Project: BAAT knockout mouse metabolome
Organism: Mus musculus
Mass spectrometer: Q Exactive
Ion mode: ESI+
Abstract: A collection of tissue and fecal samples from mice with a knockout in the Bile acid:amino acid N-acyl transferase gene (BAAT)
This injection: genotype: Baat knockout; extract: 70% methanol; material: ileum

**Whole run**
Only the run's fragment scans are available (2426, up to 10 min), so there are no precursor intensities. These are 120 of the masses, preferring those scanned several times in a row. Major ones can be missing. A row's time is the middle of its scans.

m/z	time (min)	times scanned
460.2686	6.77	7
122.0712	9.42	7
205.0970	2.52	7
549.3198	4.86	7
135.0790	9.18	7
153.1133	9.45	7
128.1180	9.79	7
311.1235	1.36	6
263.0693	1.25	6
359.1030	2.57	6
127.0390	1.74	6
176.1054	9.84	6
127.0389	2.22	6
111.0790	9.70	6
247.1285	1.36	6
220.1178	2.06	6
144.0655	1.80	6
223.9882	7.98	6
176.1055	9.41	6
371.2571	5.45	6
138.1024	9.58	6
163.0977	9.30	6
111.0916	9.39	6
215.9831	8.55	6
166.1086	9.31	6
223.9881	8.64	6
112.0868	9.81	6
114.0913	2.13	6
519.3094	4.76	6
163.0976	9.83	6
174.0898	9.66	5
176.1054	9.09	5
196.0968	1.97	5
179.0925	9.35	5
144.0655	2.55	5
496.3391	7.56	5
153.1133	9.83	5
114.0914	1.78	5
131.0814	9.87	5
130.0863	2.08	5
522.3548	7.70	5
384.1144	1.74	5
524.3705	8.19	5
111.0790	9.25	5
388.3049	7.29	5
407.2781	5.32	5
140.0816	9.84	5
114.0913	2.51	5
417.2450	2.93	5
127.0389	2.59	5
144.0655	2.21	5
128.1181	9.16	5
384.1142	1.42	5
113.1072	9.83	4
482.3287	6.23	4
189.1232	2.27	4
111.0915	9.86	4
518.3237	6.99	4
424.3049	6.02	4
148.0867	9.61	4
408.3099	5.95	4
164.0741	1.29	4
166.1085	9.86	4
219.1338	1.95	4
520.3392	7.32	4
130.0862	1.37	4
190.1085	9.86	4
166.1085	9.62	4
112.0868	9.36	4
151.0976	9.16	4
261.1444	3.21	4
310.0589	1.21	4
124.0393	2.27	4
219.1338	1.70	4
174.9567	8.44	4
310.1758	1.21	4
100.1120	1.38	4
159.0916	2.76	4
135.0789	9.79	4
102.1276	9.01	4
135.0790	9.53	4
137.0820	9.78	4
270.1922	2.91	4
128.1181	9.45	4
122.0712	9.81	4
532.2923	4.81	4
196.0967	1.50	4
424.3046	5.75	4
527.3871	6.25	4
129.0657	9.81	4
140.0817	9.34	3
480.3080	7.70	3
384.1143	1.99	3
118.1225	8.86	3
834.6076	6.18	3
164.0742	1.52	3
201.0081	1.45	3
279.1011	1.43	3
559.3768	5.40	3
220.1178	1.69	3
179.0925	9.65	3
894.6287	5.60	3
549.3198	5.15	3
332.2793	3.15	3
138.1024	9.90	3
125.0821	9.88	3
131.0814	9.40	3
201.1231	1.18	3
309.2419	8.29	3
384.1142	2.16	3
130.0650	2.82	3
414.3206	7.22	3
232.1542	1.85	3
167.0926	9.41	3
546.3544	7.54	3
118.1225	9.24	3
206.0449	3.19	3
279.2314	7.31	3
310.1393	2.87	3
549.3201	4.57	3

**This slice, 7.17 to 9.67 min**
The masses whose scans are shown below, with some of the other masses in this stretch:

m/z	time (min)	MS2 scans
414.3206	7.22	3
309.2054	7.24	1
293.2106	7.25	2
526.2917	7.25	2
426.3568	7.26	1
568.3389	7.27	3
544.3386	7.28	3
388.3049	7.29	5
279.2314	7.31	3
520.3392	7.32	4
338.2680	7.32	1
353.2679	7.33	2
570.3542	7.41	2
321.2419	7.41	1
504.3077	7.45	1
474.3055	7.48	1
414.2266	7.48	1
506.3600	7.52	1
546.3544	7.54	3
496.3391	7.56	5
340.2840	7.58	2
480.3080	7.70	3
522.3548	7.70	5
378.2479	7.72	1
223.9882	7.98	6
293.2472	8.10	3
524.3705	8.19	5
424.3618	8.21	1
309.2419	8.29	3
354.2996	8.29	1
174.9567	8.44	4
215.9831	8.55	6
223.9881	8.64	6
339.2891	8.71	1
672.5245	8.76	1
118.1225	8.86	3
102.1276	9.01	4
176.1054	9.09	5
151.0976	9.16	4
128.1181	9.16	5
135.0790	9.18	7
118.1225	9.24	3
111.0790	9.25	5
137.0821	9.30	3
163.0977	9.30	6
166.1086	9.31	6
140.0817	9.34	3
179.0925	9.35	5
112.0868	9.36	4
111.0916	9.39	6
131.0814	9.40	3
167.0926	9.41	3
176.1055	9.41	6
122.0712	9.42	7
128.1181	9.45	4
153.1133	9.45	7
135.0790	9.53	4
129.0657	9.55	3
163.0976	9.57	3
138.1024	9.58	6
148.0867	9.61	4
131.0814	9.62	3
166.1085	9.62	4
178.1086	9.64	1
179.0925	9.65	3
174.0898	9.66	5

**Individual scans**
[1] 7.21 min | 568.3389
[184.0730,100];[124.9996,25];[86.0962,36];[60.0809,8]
lysophosphatidylcholine; LPC 22:6; C30H50NO7P; [M+H]+.
Fragment ions: 184.0730 = C5H15NO4P+; 124.9996 = C2H6O4P+; 86.0962 = C5H12N+; 60.0809 = C3H10N+

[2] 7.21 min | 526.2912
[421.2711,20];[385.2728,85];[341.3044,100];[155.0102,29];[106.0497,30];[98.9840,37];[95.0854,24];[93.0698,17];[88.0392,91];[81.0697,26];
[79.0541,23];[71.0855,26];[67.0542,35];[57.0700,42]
LPE 22:6, C27H44NO7P, [M+H]+; lysophosphatidylethanolamine by its class-specific fragments.
Fragment ions: 421.2711 = C21H42O6P+; 385.2728 = C25H37O3+; 341.3044 = C21H41O3+; 155.0102 = C3H8O5P+; 106.0497 = C3H8NO3+; 98.9840 = H4O4P+; 95.0854 = C7H11+; 93.0698 = C7H9+; 88.0392 = C3H6NO2+; 81.0697 = C6H9+; 79.0541 = C6H7+; 71.0855 = C5H11+; 67.0542 = C5H7+; 57.0700 = C4H9+

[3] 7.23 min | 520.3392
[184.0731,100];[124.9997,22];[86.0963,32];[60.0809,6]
Lipid: LPC 18:2 (C26H50NO7P, [M+H]+).
Fragment ions: 184.0731 = C5H15NO4P+; 124.9997 = C2H6O4P+; 86.0963 = C5H12N+; 60.0809 = C3H10N+

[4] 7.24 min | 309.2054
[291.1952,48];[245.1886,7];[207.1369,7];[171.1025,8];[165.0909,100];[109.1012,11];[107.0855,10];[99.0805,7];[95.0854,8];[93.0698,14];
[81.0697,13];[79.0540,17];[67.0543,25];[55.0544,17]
The ion is C18H29O4+. Estimated probability 1.00.
Fragment ions: 291.1952 = C18H27O3+; 207.1369 = C13H19O2+; 165.0909 = C10H13O2+; 109.1012 = C8H13+; 107.0855 = C8H11+; 99.0805 = C6H11O+; 95.0854 = C7H11+; 93.0698 = C7H9+; 81.0697 = C6H9+; 79.0540 = C6H7+; 67.0543 = C5H7+; 55.0544 = C4H7+

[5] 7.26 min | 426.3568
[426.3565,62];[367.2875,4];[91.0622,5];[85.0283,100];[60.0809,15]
The ion is C25H48NO4+. Estimated probability 1.00. Class: Fatty Acyls.
Fragment ions: 426.3565 = C25H48NO4+ precursor; 85.0283 = C4H5O2+; 60.0809 = C3H10N+

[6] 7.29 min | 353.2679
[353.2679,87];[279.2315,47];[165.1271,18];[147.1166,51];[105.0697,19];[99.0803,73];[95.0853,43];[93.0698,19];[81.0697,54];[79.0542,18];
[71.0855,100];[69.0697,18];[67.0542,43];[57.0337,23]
The ion is C21H37O4+. Estimated probability 1.00.
Fragment ions: 353.2679 = C21H37O4+ precursor; 279.2315 = C18H31O2+; 165.1271 = C11H17O+; 147.1166 = C11H15+; 105.0697 = C8H9+; 99.0803 = C6H11O+; 95.0853 = C7H11+; 93.0698 = C7H9+; 81.0697 = C6H9+; 79.0542 = C6H7+; 71.0855 = C5H11+; 69.0697 = C5H9+; 67.0542 = C5H7+; 57.0337 = C3H5O+

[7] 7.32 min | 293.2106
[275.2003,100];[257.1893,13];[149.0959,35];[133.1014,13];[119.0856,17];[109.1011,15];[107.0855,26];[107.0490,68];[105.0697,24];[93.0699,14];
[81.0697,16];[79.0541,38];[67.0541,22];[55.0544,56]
The ion is C18H29O3+. Estimated probability 1.00. Class: Fatty Acyls.
Fragment ions: 275.2003 = C18H27O2+; 257.1893 = C18H25O+; 149.0959 = C10H13O+; 133.1014 = C10H13+; 119.0856 = C9H11+; 109.1011 = C8H13+; 107.0855 = C8H11+; 107.0490 = C7H7O+; 105.0697 = C8H9+; 93.0699 = C7H9+; 81.0697 = C6H9+; 79.0541 = C6H7+; 67.0541 = C5H7+; 55.0544 = C4H7+

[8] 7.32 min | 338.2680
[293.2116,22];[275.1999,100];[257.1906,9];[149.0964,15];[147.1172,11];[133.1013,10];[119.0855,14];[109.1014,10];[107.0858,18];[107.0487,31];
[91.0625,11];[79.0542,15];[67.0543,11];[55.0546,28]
Best ion formula, uncertain: C20H36NO3+. Estimated probability 0.83.
Fragment ions: 293.2116 = C18H29O3+; 275.1999 = C18H27O2+; 257.1906 = C18H25O+; 149.0964 = C10H13O+; 147.1172 = C11H15+; 133.1013 = C10H13+; 119.0855 = C9H11+; 109.1014 = C8H13+; 107.0858 = C8H11+; 107.0487 = C7H7O+; 79.0542 = C6H7+; 67.0543 = C5H7+; 55.0546 = C4H7+

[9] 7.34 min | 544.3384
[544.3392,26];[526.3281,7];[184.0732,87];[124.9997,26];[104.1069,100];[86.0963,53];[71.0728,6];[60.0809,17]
LPC 20:4, C28H50NO7P, [M+H]+; lysophosphatidylcholine by its class-specific fragments.
Fragment ions: 544.3392 = C28H51NO7P+ precursor; 526.3281 = C28H49NO6P+; 184.0732 = C5H15NO4P+; 124.9997 = C2H6O4P+; 104.1069 = C5H14NO+; 86.0963 = C5H12N+; 60.0809 = C3H10N+

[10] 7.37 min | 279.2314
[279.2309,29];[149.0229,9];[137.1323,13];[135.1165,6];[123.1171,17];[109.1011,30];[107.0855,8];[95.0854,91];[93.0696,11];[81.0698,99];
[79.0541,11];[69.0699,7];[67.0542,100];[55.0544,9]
The ion is C18H31O2+. Estimated probability 1.00. Class: Fatty Acyls.
Fragment ions: 279.2309 = C18H31O2+ precursor; 137.1323 = C10H17+; 135.1165 = C10H15+; 123.1171 = C9H15+; 109.1011 = C8H13+; 107.0855 = C8H11+; 95.0854 = C7H11+; 93.0696 = C7H9+; 81.0698 = C6H9+; 79.0541 = C6H7+; 69.0699 = C5H9+; 67.0542 = C5H7+; 55.0544 = C4H7+

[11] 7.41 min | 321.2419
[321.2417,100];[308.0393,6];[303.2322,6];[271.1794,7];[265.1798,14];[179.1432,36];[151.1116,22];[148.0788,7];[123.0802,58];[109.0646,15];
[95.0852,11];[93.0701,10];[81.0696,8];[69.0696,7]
The ion is C20H33O3+. Estimated probability 1.00.
Fragment ions: 321.2417 = C20H33O3+ precursor; 303.2322 = C20H31O2+; 265.1798 = C16H25O3+; 179.1432 = C12H19O+; 151.1116 = C10H15O+; 123.0802 = C8H11O+; 109.0646 = C7H9O+; 95.0852 = C7H11+; 93.0701 = C7H9+; 81.0696 = C6H9+; 69.0696 = C5H9+

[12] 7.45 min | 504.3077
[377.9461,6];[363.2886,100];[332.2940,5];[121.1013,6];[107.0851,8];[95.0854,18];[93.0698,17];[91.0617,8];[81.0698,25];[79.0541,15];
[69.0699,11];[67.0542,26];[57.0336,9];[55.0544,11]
Lipid: LPE 20:3 (C25H46NO7P, [M+H]+).
Fragment ions: 363.2886 = C23H39O3+; 332.2940 = C22H38NO+; 121.1013 = C9H13+; 107.0851 = C8H11+; 95.0854 = C7H11+; 93.0698 = C7H9+; 81.0698 = C6H9+; 79.0541 = C6H7+; 69.0699 = C5H9+; 67.0542 = C5H7+; 57.0336 = C3H5O+; 55.0544 = C4H7+

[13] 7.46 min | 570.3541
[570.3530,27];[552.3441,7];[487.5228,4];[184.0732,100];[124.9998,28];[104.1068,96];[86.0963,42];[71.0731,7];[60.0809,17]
Lipid: LPC 22:5 (C30H52NO7P, [M+H]+). The chain is known only by its carbons and double bonds.
Fragment ions: 570.3530 = C30H53NO7P+ precursor; 552.3441 = C30H51NO6P+; 184.0732 = C5H15NO4P+; 124.9998 = C2H6O4P+; 104.1068 = C5H14NO+; 86.0963 = C5H12N+; 60.0809 = C3H10N+

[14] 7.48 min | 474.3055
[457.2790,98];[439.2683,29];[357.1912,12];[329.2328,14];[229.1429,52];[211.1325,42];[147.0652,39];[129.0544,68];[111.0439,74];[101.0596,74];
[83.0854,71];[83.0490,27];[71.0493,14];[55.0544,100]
The ion is C24H44NO8+. Estimated probability 0.98.
Fragment ions: 457.2790 = C24H41O8+; 439.2683 = C24H39O7+; 357.1912 = C18H29O7+; 329.2328 = C18H33O5+; 229.1429 = C12H21O4+; 211.1325 = C12H19O3+; 147.0652 = C6H11O4+; 129.0544 = C6H9O3+; 111.0439 = C6H7O2+; 101.0596 = C5H9O2+; 83.0854 = C6H11+; 83.0490 = C5H7O+; 71.0493 = C4H7O+; 55.0544 = C4H7+

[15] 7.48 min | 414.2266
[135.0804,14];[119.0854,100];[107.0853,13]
The ion is C24H32NO5+. Estimated probability 0.96.
Fragment ions: 135.0804 = C9H11O+; 119.0854 = C9H11+; 107.0853 = C8H11+

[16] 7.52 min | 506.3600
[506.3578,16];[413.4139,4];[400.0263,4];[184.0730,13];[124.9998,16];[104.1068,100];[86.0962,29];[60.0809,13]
Ion C26H53NO6P+, likely [M+H]+ of C26H52NO6P; structure open. Estimated probability 0.91. Class: Glycerophospholipids.
Fragment ions: 506.3578 = C26H53NO6P+ precursor; 184.0730 = C5H15NO4P+; 124.9998 = C2H6O4P+; 104.1068 = C5H14NO+; 86.0962 = C5H12N+; 60.0809 = C3H10N+

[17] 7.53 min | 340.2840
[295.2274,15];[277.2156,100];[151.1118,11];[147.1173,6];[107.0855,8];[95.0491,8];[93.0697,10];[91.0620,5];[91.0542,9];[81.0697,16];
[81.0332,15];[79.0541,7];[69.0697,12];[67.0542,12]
Ion C20H38NO3+, likely [M+NH4]+ of C20H34O3; structure open. Estimated probability 0.90.
Fragment ions: 295.2274 = C18H31O3+; 277.2156 = C18H29O2+; 151.1118 = C10H15O+; 147.1173 = C11H15+; 107.0855 = C8H11+; 95.0491 = C6H7O+; 93.0697 = C7H9+; 91.0542 = C7H7+; 81.0697 = C6H9+; 81.0332 = C5H5O+; 79.0541 = C6H7+; 69.0697 = C5H9+; 67.0542 = C5H7+

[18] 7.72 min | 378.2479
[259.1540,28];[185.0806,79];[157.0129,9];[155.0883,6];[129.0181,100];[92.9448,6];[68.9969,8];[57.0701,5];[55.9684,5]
C18H32O7, seen as [M+NH4]+. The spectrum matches Tributyl citrate, CCCCOC(=O)CC(O)(CC(=O)OCCCC)C(=O)OCCCC (MSI level 2). (Organic acids and derivatives / Carboxylic acids and derivatives).
Fragment ions: 259.1540 = C13H23O5+; 185.0806 = C9H13O4+; 157.0129 = C6H5O5+; 129.0181 = C5H5O4+; 68.9969 = C3HO2+; 57.0701 = C4H9+ (*CCCC)

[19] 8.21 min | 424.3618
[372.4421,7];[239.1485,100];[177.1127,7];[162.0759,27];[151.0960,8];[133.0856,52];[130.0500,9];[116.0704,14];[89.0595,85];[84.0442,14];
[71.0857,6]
The ion is C22H50NO6+. Estimated probability 0.98. Class: Organooxygen compounds.
Fragment ions: 239.1485 = C10H23O6+; 162.0759 = C6H12NO4+; 151.0960 = C6H15O4+; 71.0857 = C5H11+

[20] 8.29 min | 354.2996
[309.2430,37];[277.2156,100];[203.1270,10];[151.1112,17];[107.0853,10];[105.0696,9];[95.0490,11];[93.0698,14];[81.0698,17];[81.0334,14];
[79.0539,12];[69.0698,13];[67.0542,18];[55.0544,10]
The ion is C21H40NO3+. Estimated probability 0.96.
Fragment ions: 309.2430 = C19H33O3+; 277.2156 = C18H29O2+; 151.1112 = C10H15O+; 107.0853 = C8H11+; 105.0696 = C8H9+; 95.0490 = C6H7O+; 93.0698 = C7H9+; 81.0698 = C6H9+; 81.0334 = C5H5O+; 79.0539 = C6H7+; 69.0698 = C5H9+; 67.0542 = C5H7+; 55.0544 = C4H7+

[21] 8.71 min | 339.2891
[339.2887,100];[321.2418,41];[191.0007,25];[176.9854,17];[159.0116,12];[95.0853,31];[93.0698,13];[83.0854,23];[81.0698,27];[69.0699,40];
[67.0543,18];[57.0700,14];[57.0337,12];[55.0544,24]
The ion is C21H39O3+. Estimated probability 1.00.
Fragment ions: 339.2887 = C21H39O3+ precursor; 95.0853 = C7H11+; 93.0698 = C7H9+; 83.0854 = C6H11+; 81.0698 = C6H9+; 69.0699 = C5H9+; 67.0543 = C5H7+; 57.0700 = C4H9+; 57.0337 = C3H5O+; 55.0544 = C4H7+
Structure candidates for C21H38O3 [M+H]+, most likely first: Glycidyl oleate, CCCCCCCCC=CCCCCCCCC(=O)OCC1CO1, p=0.11; not listed, p=0.89

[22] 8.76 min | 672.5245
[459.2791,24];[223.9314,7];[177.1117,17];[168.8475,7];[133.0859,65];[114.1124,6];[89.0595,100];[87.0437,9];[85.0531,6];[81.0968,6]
Ion C34H74NO11+, likely [M+NH4]+ of C34H70O11; structure open. Estimated probability 0.91. Class: Organooxygen compounds.
Fragment ions: 459.2791 = C20H43O11+; 177.1117 = C8H17O4+; 133.0859 = C6H13O3+; 89.0595 = C4H9O2+; 87.0437 = C4H7O2+
Structure candidates for C34H70O11 [M+NH4]+, most likely first: CCCCCCCCCCCCCCOCCOCCOCCOCCOCCOCCOCCOCCOCCOCCO, p=0.28; CCCCCCCCCCCCC(C)OCCOCCOCCOCCOCCOCCOCCOCCOCCOCCO (in silico), p=0.05; not listed, p=0.67

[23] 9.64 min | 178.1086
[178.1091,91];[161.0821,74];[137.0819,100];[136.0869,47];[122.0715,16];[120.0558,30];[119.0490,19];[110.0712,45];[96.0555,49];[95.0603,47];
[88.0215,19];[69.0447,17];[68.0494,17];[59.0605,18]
The ion is C8H12N5+. Estimated probability 1.00.
Fragment ions: 178.1091 = C8H12N5+ precursor; 161.0821 = C8H9N4+; 137.0819 = C6H9N4+; 136.0869 = C7H10N3+; 122.0715 = C6H8N3+; 120.0558 = C6H6N3+; 110.0712 = C5H8N3+; 96.0555 = C4H6N3+; 95.0603 = C5H7N2+; 69.0447 = C3H5N2+; 68.0494 = C4H6N+; 59.0605 = C2H7N2+

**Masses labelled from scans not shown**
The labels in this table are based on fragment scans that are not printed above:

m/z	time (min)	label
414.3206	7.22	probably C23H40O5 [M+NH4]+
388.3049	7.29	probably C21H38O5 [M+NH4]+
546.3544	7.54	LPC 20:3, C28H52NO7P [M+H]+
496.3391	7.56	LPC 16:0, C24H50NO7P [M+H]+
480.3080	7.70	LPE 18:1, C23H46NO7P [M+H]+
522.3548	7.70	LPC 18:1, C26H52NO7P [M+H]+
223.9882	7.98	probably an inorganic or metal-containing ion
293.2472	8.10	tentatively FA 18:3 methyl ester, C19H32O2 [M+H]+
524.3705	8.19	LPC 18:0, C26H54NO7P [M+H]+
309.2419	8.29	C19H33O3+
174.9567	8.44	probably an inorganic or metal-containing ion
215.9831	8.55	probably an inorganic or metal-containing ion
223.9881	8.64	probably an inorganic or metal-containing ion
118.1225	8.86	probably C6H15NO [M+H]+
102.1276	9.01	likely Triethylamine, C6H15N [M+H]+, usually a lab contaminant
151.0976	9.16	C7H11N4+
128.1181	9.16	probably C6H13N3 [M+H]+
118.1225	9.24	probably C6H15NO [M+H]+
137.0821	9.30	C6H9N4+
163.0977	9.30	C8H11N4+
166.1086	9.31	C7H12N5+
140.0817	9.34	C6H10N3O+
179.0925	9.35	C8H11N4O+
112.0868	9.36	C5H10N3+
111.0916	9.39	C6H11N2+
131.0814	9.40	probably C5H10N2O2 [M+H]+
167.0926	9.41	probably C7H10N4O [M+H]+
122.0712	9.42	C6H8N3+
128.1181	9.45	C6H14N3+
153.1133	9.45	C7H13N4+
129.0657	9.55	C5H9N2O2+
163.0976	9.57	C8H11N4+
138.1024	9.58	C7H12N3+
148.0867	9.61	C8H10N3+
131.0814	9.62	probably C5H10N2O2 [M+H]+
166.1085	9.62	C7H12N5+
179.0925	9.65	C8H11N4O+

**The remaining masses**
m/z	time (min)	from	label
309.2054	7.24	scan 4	C18H29O4+
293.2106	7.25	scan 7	C18H29O3+
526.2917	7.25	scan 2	LPE 22:6, C27H44NO7P [M+H]+
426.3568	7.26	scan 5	C25H48NO4+
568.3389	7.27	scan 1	LPC 22:6, C30H50NO7P [M+H]+
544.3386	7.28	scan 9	LPC 20:4, C28H50NO7P [M+H]+
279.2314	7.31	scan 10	C18H31O2+
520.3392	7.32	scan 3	LPC 18:2, C26H50NO7P [M+H]+
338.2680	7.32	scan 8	tentatively C20H36NO3+
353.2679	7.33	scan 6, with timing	probably [M+H-H2O]+ of the molecule that gives 388.3049 (C21H38O5)
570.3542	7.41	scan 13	LPC 22:5, C30H52NO7P [M+H]+
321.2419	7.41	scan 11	C20H33O3+
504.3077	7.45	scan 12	LPE 20:3, C25H46NO7P [M+H]+
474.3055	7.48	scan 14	C24H44NO8+
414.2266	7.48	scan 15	C24H32NO5+
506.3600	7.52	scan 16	probably C26H52NO6P [M+H]+
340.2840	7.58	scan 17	probably C20H34O3 [M+NH4]+
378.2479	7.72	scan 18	putatively Tributyl citrate, C18H32O7 [M+NH4]+, usually a lab contaminant
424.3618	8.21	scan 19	C22H50NO6+, in a PEG-type series, so probably a contaminant
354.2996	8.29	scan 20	C21H40NO3+
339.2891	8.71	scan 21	C21H39O3+
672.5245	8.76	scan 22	probably C34H70O11 [M+NH4]+
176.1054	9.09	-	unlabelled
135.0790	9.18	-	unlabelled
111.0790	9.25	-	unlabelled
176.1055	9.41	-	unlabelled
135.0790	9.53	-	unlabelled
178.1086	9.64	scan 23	C8H12N5+
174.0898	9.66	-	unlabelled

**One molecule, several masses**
- At 7.29 min, 2 masses probably come from one molecule, C21H38O5: 388.3049 [M+NH4]+ and 353.2679 [M+H-H2O]+.